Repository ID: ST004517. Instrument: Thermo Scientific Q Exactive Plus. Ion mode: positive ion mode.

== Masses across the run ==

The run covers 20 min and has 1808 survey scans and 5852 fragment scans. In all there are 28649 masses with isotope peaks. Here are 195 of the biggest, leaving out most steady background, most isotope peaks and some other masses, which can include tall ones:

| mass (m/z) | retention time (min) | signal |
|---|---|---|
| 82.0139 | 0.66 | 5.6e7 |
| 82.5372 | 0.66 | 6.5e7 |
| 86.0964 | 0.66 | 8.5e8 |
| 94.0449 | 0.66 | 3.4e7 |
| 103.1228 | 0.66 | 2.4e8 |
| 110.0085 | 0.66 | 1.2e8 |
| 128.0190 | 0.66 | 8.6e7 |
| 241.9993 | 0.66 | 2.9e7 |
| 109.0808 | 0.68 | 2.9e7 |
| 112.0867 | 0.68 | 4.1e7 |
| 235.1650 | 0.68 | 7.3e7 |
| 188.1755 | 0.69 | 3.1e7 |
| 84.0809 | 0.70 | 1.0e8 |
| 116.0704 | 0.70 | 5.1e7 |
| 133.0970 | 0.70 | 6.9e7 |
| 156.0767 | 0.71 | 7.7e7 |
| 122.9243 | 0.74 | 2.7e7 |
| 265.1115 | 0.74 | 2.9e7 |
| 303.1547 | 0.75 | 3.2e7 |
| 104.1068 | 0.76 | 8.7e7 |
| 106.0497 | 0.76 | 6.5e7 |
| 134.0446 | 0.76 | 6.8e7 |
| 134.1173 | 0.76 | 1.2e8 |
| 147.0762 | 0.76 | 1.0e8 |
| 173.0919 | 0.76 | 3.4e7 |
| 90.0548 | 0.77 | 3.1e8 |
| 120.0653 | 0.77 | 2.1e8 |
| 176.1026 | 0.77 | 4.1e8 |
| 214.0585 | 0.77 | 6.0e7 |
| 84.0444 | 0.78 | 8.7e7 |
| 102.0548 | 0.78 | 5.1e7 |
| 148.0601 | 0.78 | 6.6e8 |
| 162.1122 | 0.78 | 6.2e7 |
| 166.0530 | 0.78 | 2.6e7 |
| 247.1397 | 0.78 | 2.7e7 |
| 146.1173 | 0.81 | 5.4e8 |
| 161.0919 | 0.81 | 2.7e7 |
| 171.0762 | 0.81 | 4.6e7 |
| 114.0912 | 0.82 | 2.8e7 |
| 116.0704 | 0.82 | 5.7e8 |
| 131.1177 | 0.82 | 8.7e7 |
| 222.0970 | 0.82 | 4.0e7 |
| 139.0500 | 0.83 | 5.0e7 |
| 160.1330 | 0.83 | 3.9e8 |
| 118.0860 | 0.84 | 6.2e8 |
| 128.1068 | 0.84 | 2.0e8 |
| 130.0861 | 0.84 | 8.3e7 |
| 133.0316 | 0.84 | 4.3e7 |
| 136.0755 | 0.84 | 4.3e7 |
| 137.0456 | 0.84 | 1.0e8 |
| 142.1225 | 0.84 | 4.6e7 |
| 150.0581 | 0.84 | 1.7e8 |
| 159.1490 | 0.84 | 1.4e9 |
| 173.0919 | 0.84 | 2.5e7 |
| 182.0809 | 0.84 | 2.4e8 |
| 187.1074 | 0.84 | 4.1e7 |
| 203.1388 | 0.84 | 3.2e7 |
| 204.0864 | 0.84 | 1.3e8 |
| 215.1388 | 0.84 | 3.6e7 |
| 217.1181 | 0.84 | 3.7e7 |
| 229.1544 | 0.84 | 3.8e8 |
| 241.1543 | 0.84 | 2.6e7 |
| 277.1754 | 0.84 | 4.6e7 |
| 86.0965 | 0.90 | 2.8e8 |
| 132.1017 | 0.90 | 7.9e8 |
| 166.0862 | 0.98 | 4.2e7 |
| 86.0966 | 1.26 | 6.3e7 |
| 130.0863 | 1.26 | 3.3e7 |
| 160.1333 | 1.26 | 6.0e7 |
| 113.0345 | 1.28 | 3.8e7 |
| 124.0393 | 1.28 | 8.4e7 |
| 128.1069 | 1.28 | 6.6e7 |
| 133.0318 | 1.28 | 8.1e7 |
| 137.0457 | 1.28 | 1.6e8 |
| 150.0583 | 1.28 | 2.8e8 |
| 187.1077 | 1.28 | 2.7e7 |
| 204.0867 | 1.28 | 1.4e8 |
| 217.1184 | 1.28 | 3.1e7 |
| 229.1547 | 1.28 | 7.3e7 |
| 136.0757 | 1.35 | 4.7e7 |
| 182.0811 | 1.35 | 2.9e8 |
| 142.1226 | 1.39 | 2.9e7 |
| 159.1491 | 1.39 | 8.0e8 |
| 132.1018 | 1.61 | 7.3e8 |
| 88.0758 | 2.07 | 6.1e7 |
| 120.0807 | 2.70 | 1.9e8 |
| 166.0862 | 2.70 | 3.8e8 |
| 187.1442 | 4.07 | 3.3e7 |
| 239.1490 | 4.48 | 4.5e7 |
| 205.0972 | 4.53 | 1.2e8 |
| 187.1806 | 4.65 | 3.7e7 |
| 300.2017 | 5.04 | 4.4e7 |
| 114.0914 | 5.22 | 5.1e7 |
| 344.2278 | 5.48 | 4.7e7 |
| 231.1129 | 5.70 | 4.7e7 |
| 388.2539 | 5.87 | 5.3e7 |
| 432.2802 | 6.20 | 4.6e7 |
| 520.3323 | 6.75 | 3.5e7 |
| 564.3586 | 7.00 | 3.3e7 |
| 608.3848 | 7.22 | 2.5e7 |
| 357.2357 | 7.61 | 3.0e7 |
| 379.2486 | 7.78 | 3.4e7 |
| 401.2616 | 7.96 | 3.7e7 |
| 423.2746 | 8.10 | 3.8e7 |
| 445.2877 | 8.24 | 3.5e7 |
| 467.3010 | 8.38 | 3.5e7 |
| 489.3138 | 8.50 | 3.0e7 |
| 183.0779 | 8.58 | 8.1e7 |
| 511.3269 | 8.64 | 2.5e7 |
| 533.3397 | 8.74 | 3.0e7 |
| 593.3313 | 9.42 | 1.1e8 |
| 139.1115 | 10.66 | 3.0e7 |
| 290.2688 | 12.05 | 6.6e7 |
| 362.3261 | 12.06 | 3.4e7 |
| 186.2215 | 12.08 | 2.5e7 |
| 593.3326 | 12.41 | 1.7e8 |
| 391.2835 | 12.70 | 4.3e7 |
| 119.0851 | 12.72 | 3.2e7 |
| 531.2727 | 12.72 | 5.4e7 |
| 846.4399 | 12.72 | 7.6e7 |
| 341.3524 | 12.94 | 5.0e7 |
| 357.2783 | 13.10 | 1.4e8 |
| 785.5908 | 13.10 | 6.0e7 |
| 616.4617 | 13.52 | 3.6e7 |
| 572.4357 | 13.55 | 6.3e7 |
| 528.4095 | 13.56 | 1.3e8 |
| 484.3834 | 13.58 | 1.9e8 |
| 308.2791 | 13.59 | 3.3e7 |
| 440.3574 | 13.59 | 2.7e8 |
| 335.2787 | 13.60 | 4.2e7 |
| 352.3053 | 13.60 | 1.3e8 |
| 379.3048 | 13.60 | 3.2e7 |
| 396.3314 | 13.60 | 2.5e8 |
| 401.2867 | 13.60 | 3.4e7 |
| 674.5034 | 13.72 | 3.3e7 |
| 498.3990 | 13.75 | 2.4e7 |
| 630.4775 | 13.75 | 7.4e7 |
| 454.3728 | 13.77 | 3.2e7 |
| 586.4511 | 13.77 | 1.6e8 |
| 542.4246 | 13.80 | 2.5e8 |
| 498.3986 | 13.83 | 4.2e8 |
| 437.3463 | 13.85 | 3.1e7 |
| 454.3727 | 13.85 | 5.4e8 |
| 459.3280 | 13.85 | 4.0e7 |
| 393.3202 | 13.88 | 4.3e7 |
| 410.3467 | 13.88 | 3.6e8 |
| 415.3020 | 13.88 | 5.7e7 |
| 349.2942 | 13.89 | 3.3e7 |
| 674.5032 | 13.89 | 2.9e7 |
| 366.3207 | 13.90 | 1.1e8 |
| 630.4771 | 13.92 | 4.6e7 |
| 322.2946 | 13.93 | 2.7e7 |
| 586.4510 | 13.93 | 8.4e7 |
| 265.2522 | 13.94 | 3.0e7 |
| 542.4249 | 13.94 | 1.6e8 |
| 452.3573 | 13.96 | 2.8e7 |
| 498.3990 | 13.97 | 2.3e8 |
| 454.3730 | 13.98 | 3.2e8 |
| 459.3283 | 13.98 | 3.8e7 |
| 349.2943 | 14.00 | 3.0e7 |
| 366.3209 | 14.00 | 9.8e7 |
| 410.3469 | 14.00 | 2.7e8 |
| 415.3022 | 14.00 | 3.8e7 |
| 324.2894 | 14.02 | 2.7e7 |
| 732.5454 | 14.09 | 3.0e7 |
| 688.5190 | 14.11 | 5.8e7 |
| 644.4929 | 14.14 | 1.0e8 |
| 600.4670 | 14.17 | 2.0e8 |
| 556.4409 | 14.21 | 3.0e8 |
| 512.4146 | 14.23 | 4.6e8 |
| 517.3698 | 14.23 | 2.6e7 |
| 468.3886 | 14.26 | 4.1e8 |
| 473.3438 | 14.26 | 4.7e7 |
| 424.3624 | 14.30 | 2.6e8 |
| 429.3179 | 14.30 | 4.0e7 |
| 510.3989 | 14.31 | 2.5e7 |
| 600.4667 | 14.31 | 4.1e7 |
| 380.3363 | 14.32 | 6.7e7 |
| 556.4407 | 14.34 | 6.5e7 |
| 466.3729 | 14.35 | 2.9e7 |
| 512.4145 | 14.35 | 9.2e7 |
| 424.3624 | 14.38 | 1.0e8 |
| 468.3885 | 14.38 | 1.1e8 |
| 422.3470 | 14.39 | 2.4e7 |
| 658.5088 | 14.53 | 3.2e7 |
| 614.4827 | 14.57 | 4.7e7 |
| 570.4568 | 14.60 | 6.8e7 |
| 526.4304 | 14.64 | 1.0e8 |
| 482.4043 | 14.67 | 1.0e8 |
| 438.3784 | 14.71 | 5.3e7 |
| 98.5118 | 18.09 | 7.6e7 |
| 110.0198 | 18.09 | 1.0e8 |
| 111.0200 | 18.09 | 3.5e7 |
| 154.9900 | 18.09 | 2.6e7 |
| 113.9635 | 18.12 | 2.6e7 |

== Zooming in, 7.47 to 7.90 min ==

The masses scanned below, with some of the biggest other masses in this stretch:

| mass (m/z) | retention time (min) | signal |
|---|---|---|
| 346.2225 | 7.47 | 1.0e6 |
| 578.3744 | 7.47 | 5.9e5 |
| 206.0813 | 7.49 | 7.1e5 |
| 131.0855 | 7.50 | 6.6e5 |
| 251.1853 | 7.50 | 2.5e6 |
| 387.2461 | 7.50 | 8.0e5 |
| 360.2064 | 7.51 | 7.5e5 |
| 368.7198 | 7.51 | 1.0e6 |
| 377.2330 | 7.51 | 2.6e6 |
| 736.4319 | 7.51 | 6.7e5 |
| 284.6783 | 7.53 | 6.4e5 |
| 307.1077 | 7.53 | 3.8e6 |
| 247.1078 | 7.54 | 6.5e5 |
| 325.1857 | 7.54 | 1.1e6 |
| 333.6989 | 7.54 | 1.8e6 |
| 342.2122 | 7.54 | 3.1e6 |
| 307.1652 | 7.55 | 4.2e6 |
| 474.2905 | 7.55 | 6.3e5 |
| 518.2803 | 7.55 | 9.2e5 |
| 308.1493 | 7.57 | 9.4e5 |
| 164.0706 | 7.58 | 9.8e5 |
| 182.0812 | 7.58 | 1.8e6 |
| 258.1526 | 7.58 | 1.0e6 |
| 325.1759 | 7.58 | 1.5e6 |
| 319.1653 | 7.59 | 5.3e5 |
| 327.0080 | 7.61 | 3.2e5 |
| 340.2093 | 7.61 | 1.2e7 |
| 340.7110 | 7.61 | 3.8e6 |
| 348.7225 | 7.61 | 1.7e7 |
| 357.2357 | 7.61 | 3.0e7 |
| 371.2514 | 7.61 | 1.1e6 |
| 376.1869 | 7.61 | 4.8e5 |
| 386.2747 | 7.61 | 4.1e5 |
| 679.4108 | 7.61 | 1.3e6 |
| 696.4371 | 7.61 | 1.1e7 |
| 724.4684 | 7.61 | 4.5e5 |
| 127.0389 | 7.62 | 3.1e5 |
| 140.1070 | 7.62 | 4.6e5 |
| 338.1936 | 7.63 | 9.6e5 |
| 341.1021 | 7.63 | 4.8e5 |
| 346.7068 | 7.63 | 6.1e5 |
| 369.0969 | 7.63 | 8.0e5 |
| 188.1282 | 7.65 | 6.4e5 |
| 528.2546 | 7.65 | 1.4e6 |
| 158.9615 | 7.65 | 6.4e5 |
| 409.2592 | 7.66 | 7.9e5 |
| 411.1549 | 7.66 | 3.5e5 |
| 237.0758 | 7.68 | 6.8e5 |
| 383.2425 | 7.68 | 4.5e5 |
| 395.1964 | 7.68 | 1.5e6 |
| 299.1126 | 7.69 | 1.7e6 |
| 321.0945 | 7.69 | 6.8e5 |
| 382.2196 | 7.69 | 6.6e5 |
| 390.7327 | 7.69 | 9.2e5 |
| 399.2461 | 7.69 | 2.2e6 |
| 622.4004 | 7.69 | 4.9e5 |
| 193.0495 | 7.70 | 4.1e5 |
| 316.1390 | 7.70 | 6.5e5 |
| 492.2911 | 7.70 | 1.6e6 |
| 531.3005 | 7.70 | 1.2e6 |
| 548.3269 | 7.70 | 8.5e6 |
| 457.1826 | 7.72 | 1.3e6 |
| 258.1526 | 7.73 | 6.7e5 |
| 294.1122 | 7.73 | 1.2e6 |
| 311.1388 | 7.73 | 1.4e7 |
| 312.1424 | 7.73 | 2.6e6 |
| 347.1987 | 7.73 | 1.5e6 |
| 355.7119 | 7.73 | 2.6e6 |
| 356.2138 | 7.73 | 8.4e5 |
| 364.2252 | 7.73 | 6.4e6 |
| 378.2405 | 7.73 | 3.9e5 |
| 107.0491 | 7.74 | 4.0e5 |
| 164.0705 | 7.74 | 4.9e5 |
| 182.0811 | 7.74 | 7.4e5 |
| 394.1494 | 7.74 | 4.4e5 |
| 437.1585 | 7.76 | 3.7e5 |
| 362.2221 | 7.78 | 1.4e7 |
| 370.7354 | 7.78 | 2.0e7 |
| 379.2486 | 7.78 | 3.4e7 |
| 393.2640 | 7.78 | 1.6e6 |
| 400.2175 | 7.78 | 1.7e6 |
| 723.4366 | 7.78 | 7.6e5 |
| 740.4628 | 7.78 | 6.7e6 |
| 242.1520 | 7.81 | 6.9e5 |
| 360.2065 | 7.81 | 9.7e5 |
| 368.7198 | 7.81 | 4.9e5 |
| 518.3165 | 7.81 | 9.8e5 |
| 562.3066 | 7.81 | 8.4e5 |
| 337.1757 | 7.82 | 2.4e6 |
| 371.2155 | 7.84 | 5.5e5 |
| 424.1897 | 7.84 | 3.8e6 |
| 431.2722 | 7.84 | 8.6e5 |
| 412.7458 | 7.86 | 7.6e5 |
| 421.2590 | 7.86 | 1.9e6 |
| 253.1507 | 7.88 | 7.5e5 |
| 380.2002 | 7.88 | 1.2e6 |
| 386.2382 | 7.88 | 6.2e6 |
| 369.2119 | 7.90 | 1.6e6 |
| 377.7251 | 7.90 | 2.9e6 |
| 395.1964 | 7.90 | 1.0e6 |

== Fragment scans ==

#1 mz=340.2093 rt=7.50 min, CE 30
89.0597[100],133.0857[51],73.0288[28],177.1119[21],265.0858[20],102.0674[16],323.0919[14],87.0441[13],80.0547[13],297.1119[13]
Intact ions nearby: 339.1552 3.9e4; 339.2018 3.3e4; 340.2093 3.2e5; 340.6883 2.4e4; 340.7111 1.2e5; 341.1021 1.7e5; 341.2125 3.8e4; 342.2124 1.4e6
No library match. No formula scored well. Fragments with one fitting formula: 133.0857 C6H13O3+, 89.0597 C4H9O2+, 87.0441 C4H7O2+, 73.0288 C3H5O2+. Possible markers: 133.0857 (polyethylene glycol unit), 89.0597 (polyethylene glycol unit).

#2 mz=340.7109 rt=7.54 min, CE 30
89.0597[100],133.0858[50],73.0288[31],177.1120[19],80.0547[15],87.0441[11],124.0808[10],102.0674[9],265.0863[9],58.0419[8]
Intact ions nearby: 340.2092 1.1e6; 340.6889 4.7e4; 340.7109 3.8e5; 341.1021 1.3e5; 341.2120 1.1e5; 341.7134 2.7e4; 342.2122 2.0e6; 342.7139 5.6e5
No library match. No formula scored well. Fragments with one fitting formula: 133.0858 C6H13O3+, 89.0597 C4H9O2+, 87.0441 C4H7O2+, 73.0288 C3H5O2+. Possible markers: 133.0858 (polyethylene glycol unit), 89.0597 (polyethylene glycol unit). The spectrum may be mixed.

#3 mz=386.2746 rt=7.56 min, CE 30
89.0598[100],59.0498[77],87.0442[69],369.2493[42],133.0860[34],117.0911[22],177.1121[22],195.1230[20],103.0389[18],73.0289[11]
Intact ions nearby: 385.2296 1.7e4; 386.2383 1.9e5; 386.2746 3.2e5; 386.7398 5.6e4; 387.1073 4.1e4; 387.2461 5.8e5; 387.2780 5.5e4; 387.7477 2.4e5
C17H40NO8+; most likely C17H36O8 as [M+NH4]+. No structure assigned. Class: Organooxygen compounds.
Peaks:
m/z 369.2493 C17H37O8+ (loss of NH3)
m/z 195.1230 C8H19O5+
m/z 177.1121 C8H17O4+
m/z 133.0860 C6H13O3+
m/z 117.0911 C6H13O2+
m/z 103.0389 C4H7O3+
m/z 89.0598 C4H9O2+
m/z 87.0442 C4H7O2+
m/z 73.0289 C3H5O2+
m/z 59.0498 C3H7O+
Chance of each structure for C17H36O8 [M+NH4]+:
CC(CO)OCC(C)OCC(C)OCCOCCOCCOCCO (in silico) (0.15)
CCCOCCOCCOCCOCCOCCOCCOCCO (0.04)
something else (0.81)

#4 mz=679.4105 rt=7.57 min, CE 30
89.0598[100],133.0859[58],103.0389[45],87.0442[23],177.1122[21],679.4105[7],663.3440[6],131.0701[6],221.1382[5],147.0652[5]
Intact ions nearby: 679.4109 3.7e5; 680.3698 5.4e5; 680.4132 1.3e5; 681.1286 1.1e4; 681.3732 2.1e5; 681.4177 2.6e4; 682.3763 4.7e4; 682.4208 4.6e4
Likely HO-PEG15-OH, OCCOCCOCCOCCOCCOCCOCCOCCOCCOCCOCCOCCOCCOCCOCCO (C30H62O16, [M+H]+).
Peaks:
m/z 679.4105 C30H63O16+ precursor
m/z 221.1382 C10H21O5+ (piece *CCOCCOCCOCCOCCO)
m/z 177.1122 C8H17O4+ (piece *CCOCCOCCOCCO)
m/z 147.0652 C6H11O4+
m/z 133.0859 C6H13O3+ (piece *CCOCCOCCO)
m/z 131.0701 C6H11O3+
m/z 103.0389 C4H7O3+
m/z 89.0598 C4H9O2+ (piece *CCOCCO)
m/z 87.0442 C4H7O2+
Chance of each structure for C30H62O16 [M+H]+:
HO-PEG15-OH, OCCOCCOCCOCCOCCOCCOCCOCCOCCOCCOCCOCCOCCOCCOCCO (0.83)
something else (0.17)

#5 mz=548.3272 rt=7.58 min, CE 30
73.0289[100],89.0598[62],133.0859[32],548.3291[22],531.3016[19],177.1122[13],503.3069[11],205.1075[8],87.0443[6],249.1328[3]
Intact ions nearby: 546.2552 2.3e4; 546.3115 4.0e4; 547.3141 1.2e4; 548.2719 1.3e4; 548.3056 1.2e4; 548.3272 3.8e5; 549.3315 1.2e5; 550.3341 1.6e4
C23H50NO13+; most likely C23H46O13 as [M+NH4]+. No structure assigned.
Peaks:
m/z 548.3291 C23H50NO13+ precursor
m/z 531.3016 C23H47O13+ (loss of NH3)
m/z 503.3069 C22H47O12+ (loss of CH3NO)
m/z 205.1075 C9H17O5+
m/z 177.1122 C8H17O4+
m/z 133.0859 C6H13O3+
m/z 89.0598 C4H9O2+
m/z 87.0443 C4H7O2+
m/z 73.0289 C3H5O2+
Chance of each structure for C23H46O13 [M+NH4]+:
O=COCCOCCOCCOCCOCCOCCOCCOCCOCCOCCOCCO (in silico) (0.20)
something else (0.80)

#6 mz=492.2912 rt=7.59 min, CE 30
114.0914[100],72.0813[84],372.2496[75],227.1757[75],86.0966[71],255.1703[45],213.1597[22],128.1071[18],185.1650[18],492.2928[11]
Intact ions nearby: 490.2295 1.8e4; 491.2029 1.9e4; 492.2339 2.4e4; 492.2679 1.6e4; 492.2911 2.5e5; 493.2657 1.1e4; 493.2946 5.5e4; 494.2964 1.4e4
C22H42N3O9+; most likely C22H41N3O9 as [M+H]+. No structure assigned.
Peaks:
m/z 492.2928 C22H42N3O9+ precursor
m/z 372.2496 C18H34N3O5+
m/z 255.1703 C13H23N2O3+
m/z 227.1757 C12H23N2O2+
m/z 213.1597 C11H21N2O2+
m/z 185.1650 C10H21N2O+
m/z 128.1071 C7H14NO+
m/z 114.0914 C6H12NO+
m/z 86.0966 C5H12N+
m/z 72.0813 C4H10N+

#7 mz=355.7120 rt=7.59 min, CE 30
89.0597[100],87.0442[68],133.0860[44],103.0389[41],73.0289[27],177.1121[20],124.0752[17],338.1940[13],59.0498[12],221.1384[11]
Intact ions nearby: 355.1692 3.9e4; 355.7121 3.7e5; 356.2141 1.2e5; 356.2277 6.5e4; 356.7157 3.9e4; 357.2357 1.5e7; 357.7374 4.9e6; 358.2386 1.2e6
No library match. No formula scored well. Fragments with one fitting formula: 133.0860 C6H13O3+, 103.0389 C4H7O3+, 89.0597 C4H9O2+, 87.0442 C4H7O2+, 73.0289 C3H5O2+, 59.0498 C3H7O+. Possible markers: 133.0860 (polyethylene glycol unit), 89.0597 (polyethylene glycol unit). The spectrum may be mixed.

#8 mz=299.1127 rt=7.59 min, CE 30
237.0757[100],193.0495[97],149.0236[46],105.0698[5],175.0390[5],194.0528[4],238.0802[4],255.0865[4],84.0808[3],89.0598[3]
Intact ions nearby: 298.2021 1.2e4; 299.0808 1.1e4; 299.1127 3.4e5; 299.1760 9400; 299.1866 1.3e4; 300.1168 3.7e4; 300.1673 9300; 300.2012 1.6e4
[M+H]+ of C14H18O7; best candidate, uncertain: O=C(OCCO)c1ccc(C(=O)OCCOCCO)cc1. Class: Benzene and substituted derivatives.
Peaks:
m/z 255.0865 C12H15O6+ (loss of C2H4O)
m/z 237.0757 C12H13O5+ (loss of C2H6O2)
m/z 193.0495 C10H9O4+
m/z 149.0236 C8H5O3+
m/z 105.0698 C8H9+
Chance of each structure for C14H18O7 [M+H]+:
O=C(OCCO)c1ccc(C(=O)OCCOCCO)cc1 (0.67)
something else (0.33)

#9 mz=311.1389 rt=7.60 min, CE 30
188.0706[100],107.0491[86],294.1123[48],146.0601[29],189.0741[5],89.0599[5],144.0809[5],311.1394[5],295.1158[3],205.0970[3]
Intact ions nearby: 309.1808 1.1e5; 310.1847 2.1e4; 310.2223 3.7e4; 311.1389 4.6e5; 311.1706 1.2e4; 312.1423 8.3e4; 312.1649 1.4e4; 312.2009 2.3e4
[M+H]+ of C18H18N2O3; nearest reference O=C(O)C(Cc1c[nH]c2ccccc12)NCc1ccccc1O, or a close isomer.
Peaks:
m/z 311.1394 C18H19N2O3+ precursor
m/z 294.1123 C18H16NO3+ (loss of NH3)
m/z 205.0970 C11H13N2O2+
m/z 188.0706 C11H10NO2+
m/z 146.0601 C9H8NO+
m/z 144.0809 C10H10N+
m/z 107.0491 C7H7O+

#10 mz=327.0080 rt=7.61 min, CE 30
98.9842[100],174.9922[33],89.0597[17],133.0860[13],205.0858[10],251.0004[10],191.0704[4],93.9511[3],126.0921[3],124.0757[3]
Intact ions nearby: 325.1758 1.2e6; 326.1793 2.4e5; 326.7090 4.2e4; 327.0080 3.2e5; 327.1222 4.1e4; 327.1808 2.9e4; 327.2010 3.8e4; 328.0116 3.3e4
The ion is C9H19Cl3O4P+. Class: Organic phosphoric acids and derivatives.
Chance of each structure for C9H18Cl3O4P [M+H]+:
Tris(1-chloro-2-propyl)phosphate, CC(CCl)OP(=O)(OC(C)CCl)OC(C)CCl (0.28)
bis(1-chloropropan-2-yl) 2-chloropropyl phosphate, CC(Cl)COP(=O)(OC(C)CCl)OC(C)CCl (0.05)
Tris(2-chloropropyl) phosphate, CC(Cl)COP(=O)(OCC(C)Cl)OCC(C)Cl (0.04)
something else (0.63)

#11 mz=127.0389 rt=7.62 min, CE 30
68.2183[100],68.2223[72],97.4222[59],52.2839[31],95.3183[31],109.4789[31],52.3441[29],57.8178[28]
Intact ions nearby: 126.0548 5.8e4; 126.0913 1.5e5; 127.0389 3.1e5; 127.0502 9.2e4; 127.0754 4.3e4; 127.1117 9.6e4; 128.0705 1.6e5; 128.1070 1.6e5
Ion formula probably C6H7O3+. A better scan would help confirm this. Much of the strong signal is not assigned to this ion.

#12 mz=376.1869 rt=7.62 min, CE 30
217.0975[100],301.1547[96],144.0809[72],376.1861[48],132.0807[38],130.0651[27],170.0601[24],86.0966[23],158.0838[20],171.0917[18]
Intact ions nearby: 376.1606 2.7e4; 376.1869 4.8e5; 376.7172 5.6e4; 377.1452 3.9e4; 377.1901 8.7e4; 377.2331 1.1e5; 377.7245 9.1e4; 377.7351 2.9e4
C19H26N3O5+; most likely C19H25N3O5 as [M+H]+. No structure assigned. Class: Carboxylic acids and derivatives.
Peaks:
m/z 376.1861 C19H26N3O5+ precursor
m/z 301.1547 C17H21N2O3+ (loss of C2H5NO2)
m/z 217.0975 C12H13N2O2+
m/z 171.0917 C11H11N2+
m/z 170.0601 C11H8NO+
m/z 158.0838 C10H10N2+•
m/z 144.0809 C10H10N+
m/z 132.0807 C9H10N+
m/z 130.0651 C9H8N+
m/z 86.0966 C5H12N+
Chance of each structure for C19H25N3O5 [M+H]+:
CC(C)CC(NC(=O)C(Cc1c[nH]c2ccccc12)NCC(=O)O)C(=O)O (in silico) (0.10)
CCC(C)C(NC(=O)C(Cc1c[nH]c2ccccc12)NCC(=O)O)C(=O)O (in silico) (0.05)
something else (0.85)

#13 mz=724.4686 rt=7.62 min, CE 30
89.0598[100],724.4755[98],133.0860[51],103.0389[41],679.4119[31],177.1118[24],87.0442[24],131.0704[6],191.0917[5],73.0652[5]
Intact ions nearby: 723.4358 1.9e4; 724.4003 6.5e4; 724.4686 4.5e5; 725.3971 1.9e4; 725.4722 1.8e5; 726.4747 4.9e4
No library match. No formula scored well. Neutral losses: C2H7N to 679.4119. Fragments with one fitting formula: 133.0860 C6H13O3+, 131.0704 C6H11O3+, 103.0389 C4H7O3+, 89.0598 C4H9O2+, 87.0442 C4H7O2+. Possible markers: 133.0860 (polyethylene glycol unit), 89.0598 (polyethylene glycol unit).

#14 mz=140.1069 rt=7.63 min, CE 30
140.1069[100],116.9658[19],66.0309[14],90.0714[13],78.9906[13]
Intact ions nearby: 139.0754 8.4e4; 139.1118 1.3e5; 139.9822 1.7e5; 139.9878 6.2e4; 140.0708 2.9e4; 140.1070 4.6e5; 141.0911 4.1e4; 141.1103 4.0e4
Ion formula probably C8H14NO+.

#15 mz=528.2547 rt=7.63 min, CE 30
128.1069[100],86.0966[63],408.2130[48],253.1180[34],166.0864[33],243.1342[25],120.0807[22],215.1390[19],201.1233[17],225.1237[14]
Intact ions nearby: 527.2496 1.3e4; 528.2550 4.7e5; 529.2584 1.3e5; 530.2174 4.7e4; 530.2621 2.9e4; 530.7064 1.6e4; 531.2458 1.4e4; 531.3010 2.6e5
C24H38N3O10+; most likely C24H37N3O10 as [M+H]+. No structure assigned.
Peaks:
m/z 408.2130 C20H30N3O6+
m/z 253.1180 C12H17N2O4+
m/z 243.1342 C11H19N2O4+
m/z 225.1237 C11H17N2O3+
m/z 215.1390 C10H19N2O3+
m/z 201.1233 C9H17N2O3+
m/z 166.0864 C9H12NO2+
m/z 128.1069 C7H14NO+
m/z 120.0807 C8H10N+
m/z 86.0966 C5H12N+
Chance of each structure for C24H37N3O10 [M+H]+:
CC(C)CC(NC1OC(CO)C(O)C(O)C1O)C(=O)NC(CO)C(=O)NC(Cc1ccccc1)C(=O)O (in silico) (0.10)
something else (0.90)

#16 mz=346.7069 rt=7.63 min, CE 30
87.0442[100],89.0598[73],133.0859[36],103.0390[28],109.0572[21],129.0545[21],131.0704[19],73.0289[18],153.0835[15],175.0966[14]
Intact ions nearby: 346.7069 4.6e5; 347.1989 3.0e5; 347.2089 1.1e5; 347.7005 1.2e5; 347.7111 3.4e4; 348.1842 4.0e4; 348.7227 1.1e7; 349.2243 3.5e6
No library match. No formula scored well. Fragments with one fitting formula: 133.0859 C6H13O3+, 131.0704 C6H11O3+, 129.0545 C6H9O3+, 103.0390 C4H7O3+, 89.0598 C4H9O2+, 87.0442 C4H7O2+, 73.0289 C3H5O2+. Possible markers: 133.0859 (polyethylene glycol unit), 89.0598 (polyethylene glycol unit). The spectrum may be mixed.

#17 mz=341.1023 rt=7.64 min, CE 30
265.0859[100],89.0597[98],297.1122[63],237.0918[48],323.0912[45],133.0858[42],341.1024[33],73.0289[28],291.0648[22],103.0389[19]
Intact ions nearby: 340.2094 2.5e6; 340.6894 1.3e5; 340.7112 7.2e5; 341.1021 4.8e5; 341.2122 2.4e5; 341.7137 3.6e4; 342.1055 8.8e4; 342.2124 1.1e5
Ion formula probably C19H17O6+. The spectrum may be mixed.
Peaks:
m/z 341.1024 C19H17O6+ precursor
m/z 323.0912 C19H15O5+ (loss of H2O)
m/z 297.1122 C18H17O4+ (loss of CO2)
m/z 291.0648 C18H11O4+
m/z 265.0859 C17H13O3+ (loss of C2H4O3)
m/z 237.0918 C16H13O2+
m/z 103.0389 C4H7O3+
m/z 89.0597 C4H9O2+
m/z 73.0289 C3H5O2+

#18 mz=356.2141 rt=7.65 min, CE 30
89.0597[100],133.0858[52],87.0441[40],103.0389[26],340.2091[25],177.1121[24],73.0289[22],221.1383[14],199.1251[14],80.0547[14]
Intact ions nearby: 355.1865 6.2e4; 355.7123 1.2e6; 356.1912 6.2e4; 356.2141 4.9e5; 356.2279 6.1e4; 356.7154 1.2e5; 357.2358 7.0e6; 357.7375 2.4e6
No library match. No formula scored well. Fragments with one fitting formula: 133.0858 C6H13O3+, 103.0389 C4H7O3+, 89.0597 C4H9O2+, 87.0441 C4H7O2+, 73.0289 C3H5O2+. Possible markers: 133.0858 (polyethylene glycol unit), 89.0597 (polyethylene glycol unit). The spectrum may be mixed.

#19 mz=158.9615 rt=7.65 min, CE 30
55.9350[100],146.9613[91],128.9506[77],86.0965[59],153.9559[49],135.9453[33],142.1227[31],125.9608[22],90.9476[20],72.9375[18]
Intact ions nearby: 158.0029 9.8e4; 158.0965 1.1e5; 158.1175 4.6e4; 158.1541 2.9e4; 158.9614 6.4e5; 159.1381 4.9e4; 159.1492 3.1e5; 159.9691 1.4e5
Reads as salt cluster ion.

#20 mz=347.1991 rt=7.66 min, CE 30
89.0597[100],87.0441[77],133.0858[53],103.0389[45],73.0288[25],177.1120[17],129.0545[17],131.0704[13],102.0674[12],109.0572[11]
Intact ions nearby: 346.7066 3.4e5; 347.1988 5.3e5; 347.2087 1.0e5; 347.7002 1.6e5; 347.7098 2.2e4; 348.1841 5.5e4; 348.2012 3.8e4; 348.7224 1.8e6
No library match. Ranked ion formulas (unconfirmed): C18H32ClO4+ 0.11; C16H31N2O4S+ 0.08. Fragments with one fitting formula: 133.0858 C6H13O3+, 131.0704 C6H11O3+, 129.0545 C6H9O3+, 103.0389 C4H7O3+, 89.0597 C4H9O2+, 87.0441 C4H7O2+, 73.0288 C3H5O2+. Possible markers: 133.0858 (polyethylene glycol unit), 89.0597 (polyethylene glycol unit). The spectrum may be mixed.

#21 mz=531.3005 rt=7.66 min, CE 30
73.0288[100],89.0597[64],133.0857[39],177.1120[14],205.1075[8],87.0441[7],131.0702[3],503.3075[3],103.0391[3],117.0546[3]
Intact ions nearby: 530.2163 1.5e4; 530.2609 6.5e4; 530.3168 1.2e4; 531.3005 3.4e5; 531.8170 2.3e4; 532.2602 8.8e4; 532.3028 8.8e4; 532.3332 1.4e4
Comes out with scan 5, and together they fit one molecule, C23H46O13, as [M+NH4]+ there and [M+H]+ here. That would make the ion C23H47O13+.
Peaks:
m/z 205.1075 C9H17O5+
m/z 177.1120 C8H17O4+
m/z 133.0857 C6H13O3+
m/z 89.0597 C4H9O2+
m/z 87.0441 C4H7O2+
m/z 73.0288 C3H5O2+
Chance of each structure for C23H46O13 [M+H]+:
O=C(O)CCOCCOCCOCCOCCOCCOCCOCCOCCOCCOCCO (0.11)
O=COCCOCCOCCOCCOCCOCCOCCOCCOCCOCCOCCO (in silico) (0.07)
COC(=O)COCCOCCOCCOCCOCCOCCOCCOCCOCCOCCO (0.06)
something else (0.76)

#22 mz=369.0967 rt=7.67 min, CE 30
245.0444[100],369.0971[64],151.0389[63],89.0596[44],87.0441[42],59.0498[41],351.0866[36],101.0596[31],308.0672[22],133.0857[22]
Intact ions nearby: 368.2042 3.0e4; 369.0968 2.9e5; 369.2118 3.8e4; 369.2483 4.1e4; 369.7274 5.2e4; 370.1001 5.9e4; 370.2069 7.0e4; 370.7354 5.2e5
C20H17O7+; most likely C20H16O7 as [M+H]+. No structure assigned.
Peaks:
m/z 369.0971 C20H17O7+ precursor
m/z 351.0866 C20H15O6+ (loss of H2O)
m/z 308.0672 C18H12O5+•
m/z 245.0444 C13H9O5+
m/z 151.0389 C8H7O3+
m/z 101.0596 C5H9O2+
m/z 89.0596 C4H9O2+
m/z 87.0441 C4H7O2+
m/z 59.0498 C3H7O+
Chance of each structure:
COc1cc(-c2oc3c(OC)cc(C=CC(=O)O)cc3c2C=O)ccc1O as [M+H]+ (0.24)
COc1cc(C=C(C(=O)O)C(=Cc2ccc(O)c(OC)c2)C(=O)O)ccc1O as [M+H-H2O]+ (0.13)
DCA-CC, COc1cc(C2Oc3c(OC)cc(C=CC(=O)O)cc3C2C(=O)O)ccc1O as [M+H-H2O]+ (0.07)
something else (0.56)

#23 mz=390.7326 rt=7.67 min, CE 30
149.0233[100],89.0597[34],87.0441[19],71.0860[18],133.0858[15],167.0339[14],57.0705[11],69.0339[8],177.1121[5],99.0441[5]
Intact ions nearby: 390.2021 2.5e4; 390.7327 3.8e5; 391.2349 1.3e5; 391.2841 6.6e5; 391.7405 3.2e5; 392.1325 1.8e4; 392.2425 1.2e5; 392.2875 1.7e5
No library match. No formula scored well. Fragments with one fitting formula: 133.0858 C6H13O3+, 89.0597 C4H9O2+, 87.0441 C4H7O2+, 71.0860 C5H11+, 69.0339 C4H5O+, 57.0705 C4H9+. Possible markers: 89.0597 (polyethylene glycol unit). The spectrum may be mixed.

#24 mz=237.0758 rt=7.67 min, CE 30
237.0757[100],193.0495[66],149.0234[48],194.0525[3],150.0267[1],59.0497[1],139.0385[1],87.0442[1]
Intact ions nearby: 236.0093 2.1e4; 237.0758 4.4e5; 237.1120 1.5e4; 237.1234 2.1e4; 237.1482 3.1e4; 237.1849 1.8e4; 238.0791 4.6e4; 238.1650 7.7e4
The ion is C12H13O5+.
Peaks:
m/z 237.0757 C12H13O5+ precursor
m/z 193.0495 C10H9O4+ (loss of C2H4O)
m/z 149.0234 C8H5O3+ (loss of C4H8O2)

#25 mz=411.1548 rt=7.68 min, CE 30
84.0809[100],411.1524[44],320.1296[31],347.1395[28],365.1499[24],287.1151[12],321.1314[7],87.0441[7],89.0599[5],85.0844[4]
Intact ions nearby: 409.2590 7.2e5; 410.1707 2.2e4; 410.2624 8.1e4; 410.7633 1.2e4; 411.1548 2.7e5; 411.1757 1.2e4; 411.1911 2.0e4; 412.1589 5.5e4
Likely Indolelactic acid, O=C(O)C(O)Cc1c[nH]c2ccccc12 (C11H11NO3, [2M+H]+). Class: Indoles and derivatives. Another ion of the same compound would help confirm this.
Peaks:
m/z 411.1524 C22H23N2O6+ precursor
m/z 365.1499 C21H21N2O4+ (loss of CH2O2)
m/z 347.1395 C21H19N2O3+ (loss of CH2O2 + H2O)
m/z 287.1151 C16H17NO4+•
m/z 87.0441 C4H7O2+
m/z 84.0809 C5H10N+

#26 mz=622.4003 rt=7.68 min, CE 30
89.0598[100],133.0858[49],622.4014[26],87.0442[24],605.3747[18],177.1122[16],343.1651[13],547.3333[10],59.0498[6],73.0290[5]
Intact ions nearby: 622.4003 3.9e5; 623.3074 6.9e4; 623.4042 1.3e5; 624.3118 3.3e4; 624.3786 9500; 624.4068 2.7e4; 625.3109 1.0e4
Level 3: related to the [M+NH4]+ ion of dodecaethylene glycol, OCCOCCOCCOCCOCCOCCOCCOCCOCCOCCOCCOCCO, with +C3H6O (+58.0419 Da). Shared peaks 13, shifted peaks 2. That gives C27H56O14 ([M+NH4]+). The scaffold is a hypothesis.
Peaks:
m/z 622.4014 C27H60NO14+ precursor
m/z 605.3747 C27H57O14+ (loss of NH3)
m/z 547.3333 C24H51O13+ (loss of C3H9NO)
m/z 177.1122 C8H17O4+
m/z 133.0858 C6H13O3+
m/z 89.0598 C4H9O2+
m/z 87.0442 C4H7O2+

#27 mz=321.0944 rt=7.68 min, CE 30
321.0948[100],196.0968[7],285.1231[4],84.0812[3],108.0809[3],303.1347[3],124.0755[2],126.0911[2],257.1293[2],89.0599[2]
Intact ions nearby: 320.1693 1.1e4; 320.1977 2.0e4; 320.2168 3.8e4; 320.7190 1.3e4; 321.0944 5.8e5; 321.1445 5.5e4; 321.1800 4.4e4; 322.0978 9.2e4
Appears at about the same time as scan 8, and the two masses fit one molecule, C14H18O7, as [M+H]+ there and [M+Na]+ here. Going by this scan only: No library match. No formula scored well. Fragments with one fitting formula: 126.0911 C7H12NO+, 124.0755 C7H10NO+, 108.0809 C7H10N+, 89.0599 C4H9O2+, 84.0812 C5H10N+. Possible markers: 89.0599 (polyethylene glycol unit), 84.0812 (lysine or pipecolate immonium).

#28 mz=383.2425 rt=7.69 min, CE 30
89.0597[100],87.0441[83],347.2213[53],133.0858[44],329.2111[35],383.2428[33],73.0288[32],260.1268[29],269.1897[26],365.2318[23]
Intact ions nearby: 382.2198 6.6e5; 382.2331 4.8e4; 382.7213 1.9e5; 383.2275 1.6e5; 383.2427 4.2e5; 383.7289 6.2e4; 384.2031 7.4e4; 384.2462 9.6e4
Ion formula probably C21H35O6+. Class: Steroids and steroid derivatives. The spectrum may be mixed.
Peaks:
m/z 383.2428 C21H35O6+ precursor
m/z 365.2318 C21H33O5+ (loss of H2O)
m/z 347.2213 C21H31O4+ (loss of 2 H2O)
m/z 329.2111 C21H29O3+ (loss of 3 H2O)
m/z 269.1897 C19H25O+
m/z 87.0441 C4H7O2+
m/z 73.0288 C3H5O2+

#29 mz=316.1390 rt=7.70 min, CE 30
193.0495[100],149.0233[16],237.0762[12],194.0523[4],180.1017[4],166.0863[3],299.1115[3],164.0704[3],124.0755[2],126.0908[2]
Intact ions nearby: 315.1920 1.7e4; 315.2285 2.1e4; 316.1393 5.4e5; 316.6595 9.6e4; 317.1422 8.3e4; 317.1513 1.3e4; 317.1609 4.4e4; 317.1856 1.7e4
Elutes with scan 8, and together they fit one molecule, C14H18O7, as [M+H]+ there and [M+NH4]+ here. So this ion is probably C14H22NO7+.

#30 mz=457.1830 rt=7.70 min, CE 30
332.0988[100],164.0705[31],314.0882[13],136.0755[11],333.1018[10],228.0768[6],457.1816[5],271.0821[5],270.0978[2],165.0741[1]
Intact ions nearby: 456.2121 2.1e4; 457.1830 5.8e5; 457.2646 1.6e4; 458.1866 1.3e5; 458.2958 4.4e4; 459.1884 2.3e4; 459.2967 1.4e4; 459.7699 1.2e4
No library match. No formula scored well. Fragments with one fitting formula: 136.0755 C8H10NO+.

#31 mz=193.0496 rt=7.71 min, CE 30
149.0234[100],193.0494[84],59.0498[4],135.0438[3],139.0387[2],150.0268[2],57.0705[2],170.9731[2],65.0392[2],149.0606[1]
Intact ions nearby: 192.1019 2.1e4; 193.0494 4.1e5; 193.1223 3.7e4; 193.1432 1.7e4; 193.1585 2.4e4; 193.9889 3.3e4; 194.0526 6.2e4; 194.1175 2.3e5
Appears at about the same time as scan 8, which has this ion among its fragments, so it may be a piece formed before the scan. Without that clue: The ion is C10H9O4+.
Peaks:
m/z 193.0494 C10H9O4+ precursor
m/z 149.0234 C8H5O3+ (loss of C2H4O)

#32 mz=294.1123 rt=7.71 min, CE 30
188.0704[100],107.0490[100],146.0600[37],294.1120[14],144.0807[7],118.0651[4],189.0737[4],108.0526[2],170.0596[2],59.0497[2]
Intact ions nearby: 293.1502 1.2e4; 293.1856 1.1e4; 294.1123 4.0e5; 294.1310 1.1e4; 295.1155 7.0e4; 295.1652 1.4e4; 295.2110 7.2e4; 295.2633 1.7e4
Comes out with scan 9, and together they fit one molecule, C18H18N2O3, as [M+H]+ there and [M+H-NH3]+ here. That would make the ion C18H16NO3+.
Peaks:
m/z 294.1120 C18H16NO3+ precursor
m/z 188.0704 C11H10NO2+
m/z 146.0600 C9H8NO+
m/z 144.0807 C10H10N+
m/z 118.0651 C8H8N+
m/z 107.0490 C7H7O+

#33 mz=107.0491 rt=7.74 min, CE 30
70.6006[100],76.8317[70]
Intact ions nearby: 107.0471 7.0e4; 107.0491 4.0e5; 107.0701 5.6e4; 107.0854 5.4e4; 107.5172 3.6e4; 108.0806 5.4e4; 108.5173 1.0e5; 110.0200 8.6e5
Ion formula probably C7H7O+. May be an in-source fragment. Much of the strong signal is not assigned to this ion.

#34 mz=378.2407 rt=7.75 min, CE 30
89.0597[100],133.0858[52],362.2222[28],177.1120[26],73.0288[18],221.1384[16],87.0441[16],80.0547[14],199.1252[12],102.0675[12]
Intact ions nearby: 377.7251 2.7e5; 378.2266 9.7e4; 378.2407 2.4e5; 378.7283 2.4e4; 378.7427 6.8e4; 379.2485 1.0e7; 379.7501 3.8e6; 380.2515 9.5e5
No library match. Ranked ion formulas (unconfirmed): C18H37NO5P+ 0.51. Top candidate: [M+H]+ of C18H36NO5P. Under C18H37NO5P+: peaks explained: 87.0441 C4H7O2+, 73.0288 C3H5O2+. The spectrum may be mixed.

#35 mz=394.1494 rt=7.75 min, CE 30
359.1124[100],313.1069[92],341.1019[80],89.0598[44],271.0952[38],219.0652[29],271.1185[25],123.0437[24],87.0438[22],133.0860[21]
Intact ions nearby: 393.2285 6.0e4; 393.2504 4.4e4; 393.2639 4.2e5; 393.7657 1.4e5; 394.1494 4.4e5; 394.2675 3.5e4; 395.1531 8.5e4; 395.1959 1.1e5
C19H24NO8+; most likely C19H20O8 as [M+NH4]+. No structure assigned.
Peaks:
m/z 359.1124 C19H19O7+ (loss of H2O + NH3)
m/z 341.1019 C19H17O6+ (loss of 2 H2O + NH3)
m/z 313.1069 C18H17O5+
m/z 271.1185 C13H19O6+
m/z 219.0652 C12H11O4+
m/z 133.0860 C6H13O3+
m/z 123.0437 C7H7O2+
m/z 89.0598 C4H9O2+
m/z 87.0438 C4H7O2+

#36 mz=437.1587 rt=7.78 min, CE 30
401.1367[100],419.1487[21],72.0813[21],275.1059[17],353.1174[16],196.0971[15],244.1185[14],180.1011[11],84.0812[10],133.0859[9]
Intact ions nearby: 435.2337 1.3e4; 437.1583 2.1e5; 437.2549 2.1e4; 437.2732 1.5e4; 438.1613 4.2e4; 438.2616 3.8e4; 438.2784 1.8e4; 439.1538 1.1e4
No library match. Ranked ion formulas (unconfirmed): C17H29N2O9S+ 0.82. Top candidate: [M+H]+ of C17H28N2O9S. Under C17H29N2O9S+: fragments: 419.1487 C17H27N2O8S+, 401.1367 C17H25N2O7S+, 353.1174 C16H21N2O5S+, 275.1059 C11H19N2O4S+, 244.1185 C11H18NO5+, 196.0971 C10H14NO3+, 180.1011 C10H14NO2+, 133.0859 C6H13O3+, 84.0812 C5H10N+, 72.0813 C4H10N+. Neutral losses: H2O to 419.1487, 2 H2O to 401.1367, C6H10O5 to 275.1059.

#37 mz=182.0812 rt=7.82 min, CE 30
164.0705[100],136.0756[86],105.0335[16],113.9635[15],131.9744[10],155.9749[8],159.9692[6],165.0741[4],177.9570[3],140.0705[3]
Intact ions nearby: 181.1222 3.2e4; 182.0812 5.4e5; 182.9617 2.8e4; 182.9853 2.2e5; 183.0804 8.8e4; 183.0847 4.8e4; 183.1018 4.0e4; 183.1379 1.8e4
C9H12NO3+; most likely C9H11NO3 as [M+H]+. No structure assigned.
Peaks:
m/z 164.0705 C9H10NO2+ (loss of H2O)
m/z 136.0756 C8H10NO+ (loss of CH2O2)
m/z 105.0335 C7H5O+ (loss of C2H7NO2)

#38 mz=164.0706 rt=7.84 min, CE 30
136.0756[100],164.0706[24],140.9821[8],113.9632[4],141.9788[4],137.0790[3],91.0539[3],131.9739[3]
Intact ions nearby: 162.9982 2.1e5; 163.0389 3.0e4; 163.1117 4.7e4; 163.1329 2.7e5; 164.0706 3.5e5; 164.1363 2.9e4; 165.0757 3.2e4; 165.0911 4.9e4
The ion is C9H10NO2+. A better scan would help confirm this.
Peaks:
m/z 164.0706 C9H10NO2+ precursor
m/z 136.0756 C8H10NO+ (loss of CO)

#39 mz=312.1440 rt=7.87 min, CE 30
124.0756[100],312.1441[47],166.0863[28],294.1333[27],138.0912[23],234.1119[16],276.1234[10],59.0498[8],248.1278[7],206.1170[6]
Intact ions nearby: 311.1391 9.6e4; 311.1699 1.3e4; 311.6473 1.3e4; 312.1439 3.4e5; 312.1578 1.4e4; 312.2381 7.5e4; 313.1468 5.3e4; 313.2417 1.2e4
C15H22NO6+; most likely C15H21NO6 as [M+H]+. No structure assigned.
Peaks:
m/z 312.1441 C15H22NO6+ precursor
m/z 294.1333 C15H20NO5+ (loss of H2O)
m/z 276.1234 C15H18NO4+ (loss of 2 H2O)
m/z 248.1278 C14H18NO3+ (loss of CH2O2 + H2O)
m/z 234.1119 C13H16NO3+ (loss of C2H6O3)
m/z 206.1170 C12H16NO2+
m/z 166.0863 C9H12NO2+
m/z 138.0912 C8H12NO+
m/z 124.0756 C7H10NO+
m/z 59.0498 C3H7O+

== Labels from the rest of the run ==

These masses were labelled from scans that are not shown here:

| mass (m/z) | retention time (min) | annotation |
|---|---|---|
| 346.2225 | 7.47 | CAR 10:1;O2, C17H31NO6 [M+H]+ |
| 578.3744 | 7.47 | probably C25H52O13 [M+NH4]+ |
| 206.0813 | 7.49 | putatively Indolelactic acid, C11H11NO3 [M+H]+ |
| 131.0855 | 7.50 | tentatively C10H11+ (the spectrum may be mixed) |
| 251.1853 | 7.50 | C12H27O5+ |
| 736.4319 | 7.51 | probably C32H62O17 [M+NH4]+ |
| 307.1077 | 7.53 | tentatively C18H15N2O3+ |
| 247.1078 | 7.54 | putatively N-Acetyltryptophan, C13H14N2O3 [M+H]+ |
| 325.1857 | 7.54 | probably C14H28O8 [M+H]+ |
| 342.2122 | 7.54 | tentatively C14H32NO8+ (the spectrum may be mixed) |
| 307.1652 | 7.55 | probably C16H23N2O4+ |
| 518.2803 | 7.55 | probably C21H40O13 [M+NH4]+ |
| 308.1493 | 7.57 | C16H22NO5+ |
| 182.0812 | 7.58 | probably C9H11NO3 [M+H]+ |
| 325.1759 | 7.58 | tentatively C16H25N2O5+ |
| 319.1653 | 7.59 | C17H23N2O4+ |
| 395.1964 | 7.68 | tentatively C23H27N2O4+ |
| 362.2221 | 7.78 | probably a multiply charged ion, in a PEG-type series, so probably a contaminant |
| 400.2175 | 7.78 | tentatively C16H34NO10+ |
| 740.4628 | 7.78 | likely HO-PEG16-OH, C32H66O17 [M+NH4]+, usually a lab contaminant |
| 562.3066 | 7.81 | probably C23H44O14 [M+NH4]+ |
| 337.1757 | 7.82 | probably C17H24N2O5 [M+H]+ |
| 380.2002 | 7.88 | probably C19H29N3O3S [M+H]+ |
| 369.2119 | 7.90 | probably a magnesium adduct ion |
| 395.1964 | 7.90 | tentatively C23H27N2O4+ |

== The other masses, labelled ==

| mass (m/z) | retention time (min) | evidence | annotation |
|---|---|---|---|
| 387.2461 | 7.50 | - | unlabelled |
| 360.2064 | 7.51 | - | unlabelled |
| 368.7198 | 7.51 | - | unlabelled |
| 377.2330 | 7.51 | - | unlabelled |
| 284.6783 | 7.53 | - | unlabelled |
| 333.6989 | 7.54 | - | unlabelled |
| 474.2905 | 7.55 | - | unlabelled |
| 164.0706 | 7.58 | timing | probably [M+H-H2O]+ of the molecule that gives 182.0812 (C9H11NO3) |
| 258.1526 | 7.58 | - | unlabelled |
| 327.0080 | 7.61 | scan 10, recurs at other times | C9H19Cl3O4P+ (perhaps background, or a peak's tail) |
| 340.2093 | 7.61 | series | probably an ethoxylated polymer, in a series with steps of C2H4O |
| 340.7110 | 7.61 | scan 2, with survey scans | probably an isotope peak of 340.2093 |
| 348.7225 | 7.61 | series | probably an ethoxylated polymer, in a series with steps of C2H4O |
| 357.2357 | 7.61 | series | probably an ethoxylated polymer, in a series with steps of C2H4O |
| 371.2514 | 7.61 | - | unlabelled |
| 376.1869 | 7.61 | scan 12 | probably C19H25N3O5 [M+H]+ |
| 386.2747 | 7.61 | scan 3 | probably C17H36O8 [M+NH4]+ |
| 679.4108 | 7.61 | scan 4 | likely HO-PEG15-OH, C30H62O16 [M+H]+, usually a lab contaminant |
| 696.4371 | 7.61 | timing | probably [M+NH4]+ of the molecule that gives 679.4108 (likely HO-PEG15-OH), usually a lab contaminant |
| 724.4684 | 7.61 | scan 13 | unlabelled |
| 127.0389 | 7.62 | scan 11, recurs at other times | tentatively C6H7O3+ (the spectrum may be mixed) (perhaps background, or a peak's tail) |
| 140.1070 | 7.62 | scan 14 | tentatively C8H14NO+ |
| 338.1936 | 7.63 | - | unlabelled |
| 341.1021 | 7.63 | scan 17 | tentatively C19H17O6+ (the spectrum may be mixed) |
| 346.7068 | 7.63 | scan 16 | unlabelled |
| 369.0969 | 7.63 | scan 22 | probably C20H16O7 [M+H]+ |
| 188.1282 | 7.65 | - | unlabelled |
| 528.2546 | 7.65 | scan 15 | probably C24H37N3O10 [M+H]+ |
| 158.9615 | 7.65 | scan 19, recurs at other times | probably a salt cluster ion (perhaps background, or a peak's tail) |
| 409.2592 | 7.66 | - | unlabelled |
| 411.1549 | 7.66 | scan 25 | likely Indolelactic acid, C11H11NO3 [2M+H]+ |
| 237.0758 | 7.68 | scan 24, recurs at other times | C12H13O5+ (perhaps background, or a peak's tail) |
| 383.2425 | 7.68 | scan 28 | tentatively C21H35O6+ (the spectrum may be mixed) |
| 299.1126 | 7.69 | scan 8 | tentatively O=C(OCCO)c1ccc(C(=O)OCCOCCO)cc1, C14H18O7 [M+H]+, usually a lab contaminant |
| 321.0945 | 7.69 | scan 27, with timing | probably [M+Na]+ of the molecule that gives 299.1126 (tentatively O=C(OCCO)c1ccc(C(=O)OCCOCCO)cc1), usually a lab contaminant |
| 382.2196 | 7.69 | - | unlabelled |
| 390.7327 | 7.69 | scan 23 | unlabelled |
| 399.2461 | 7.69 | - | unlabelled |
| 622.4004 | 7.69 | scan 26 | probably C27H56O14 [M+NH4]+ |
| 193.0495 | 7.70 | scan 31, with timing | C10H9O4+, probably an in-source fragment of the molecule that gives 299.1126 (tentatively O=C(OCCO)c1ccc(C(=O)OCCOCCO)cc1), usually a lab contaminant |
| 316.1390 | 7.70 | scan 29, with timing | probably [M+NH4]+ of the molecule that gives 299.1126 (tentatively O=C(OCCO)c1ccc(C(=O)OCCOCCO)cc1), usually a lab contaminant |
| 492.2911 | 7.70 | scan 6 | probably C22H41N3O9 [M+H]+ |
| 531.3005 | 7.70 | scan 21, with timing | probably [M+H]+ of the molecule that gives 548.3269 (C23H46O13), in a PEG-type series, so probably a contaminant |
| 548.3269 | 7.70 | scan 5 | probably C23H46O13 [M+NH4]+, in a PEG-type series, so probably a contaminant |
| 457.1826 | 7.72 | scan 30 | unlabelled |
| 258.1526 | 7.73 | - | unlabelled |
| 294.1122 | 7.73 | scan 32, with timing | probably [M+H-NH3]+ of the molecule that gives 311.1388 (tentatively O=C(O)C(Cc1c[nH]c2ccccc12)NCc1ccccc1O or an isomer) |
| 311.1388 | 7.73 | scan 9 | tentatively O=C(O)C(Cc1c[nH]c2ccccc12)NCc1ccccc1O or an isomer, C18H18N2O3 [M+H]+ |
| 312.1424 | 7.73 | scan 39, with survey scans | probably an isotope peak of 311.1388, and not the ion that its scan alone suggests |
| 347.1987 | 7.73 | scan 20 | unlabelled |
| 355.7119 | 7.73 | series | probably an ethoxylated polymer, in a series with steps of C2H4O |
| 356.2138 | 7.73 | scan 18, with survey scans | probably an isotope peak of 355.7119 |
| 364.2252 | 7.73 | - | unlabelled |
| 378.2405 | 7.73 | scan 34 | unlabelled |
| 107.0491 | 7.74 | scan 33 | tentatively C7H7O+ (the spectrum may be mixed) |
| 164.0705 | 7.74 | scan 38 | probably C9H10NO2+ |
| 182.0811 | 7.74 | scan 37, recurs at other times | probably C9H11NO3 [M+H]+ (perhaps background, or a peak's tail) |
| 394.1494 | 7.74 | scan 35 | probably C19H20O8 [M+NH4]+ |
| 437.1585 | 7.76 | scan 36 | unlabelled |
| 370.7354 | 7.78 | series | probably an ethoxylated polymer, in a series with steps of C2H4O |
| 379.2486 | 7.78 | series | probably an ethoxylated polymer, in a series with steps of C2H4O |
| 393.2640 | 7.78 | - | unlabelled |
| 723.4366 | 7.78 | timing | probably [M+H]+ of the molecule that gives 740.4628 (likely HO-PEG16-OH), usually a lab contaminant |
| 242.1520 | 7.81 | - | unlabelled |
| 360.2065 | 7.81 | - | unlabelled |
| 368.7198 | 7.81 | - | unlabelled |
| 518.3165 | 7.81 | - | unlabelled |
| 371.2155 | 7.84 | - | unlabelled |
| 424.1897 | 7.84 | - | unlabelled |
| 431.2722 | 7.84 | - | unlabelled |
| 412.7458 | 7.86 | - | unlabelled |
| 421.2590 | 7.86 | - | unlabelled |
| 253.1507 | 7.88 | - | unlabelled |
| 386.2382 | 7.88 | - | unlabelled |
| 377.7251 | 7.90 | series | probably an ethoxylated polymer, in a series with steps of C2H4O |

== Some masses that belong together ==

- At 7.58 min, 2 masses probably come from one molecule, C9H11NO3: 182.0812 [M+H]+ and 164.0706 [M+H-H2O]+.
- At 7.61 min, 2 masses probably come from one molecule, likely HO-PEG15-OH (C30H62O16), usually a lab contaminant: 679.4108 [M+H]+ and 696.4371 [M+NH4]+.
- At 7.69 min, 4 masses probably come from one molecule, tentatively O=C(OCCO)c1ccc(C(=O)OCCOCCO)cc1 (C14H18O7), usually a lab contaminant: 299.1126 [M+H]+, 321.0945 [M+Na]+, 316.1390 [M+NH4]+ and 193.0495 fragment.
- At 7.70 min, 2 masses probably come from one molecule, C23H46O13, in a PEG-type series, so probably a contaminant: 548.3269 [M+NH4]+ and 531.3005 [M+H]+.
- At 7.73 min, 2 masses probably come from one molecule, tentatively O=C(O)C(Cc1c[nH]c2ccccc12)NCc1ccccc1O or an isomer (C18H18N2O3): 311.1388 [M+H]+ and 294.1122 [M+H-NH3]+.
- At 7.78 min, 2 masses probably come from one molecule, likely HO-PEG16-OH (C32H66O17), usually a lab contaminant: 740.4628 [M+NH4]+ and 723.4366 [M+H]+.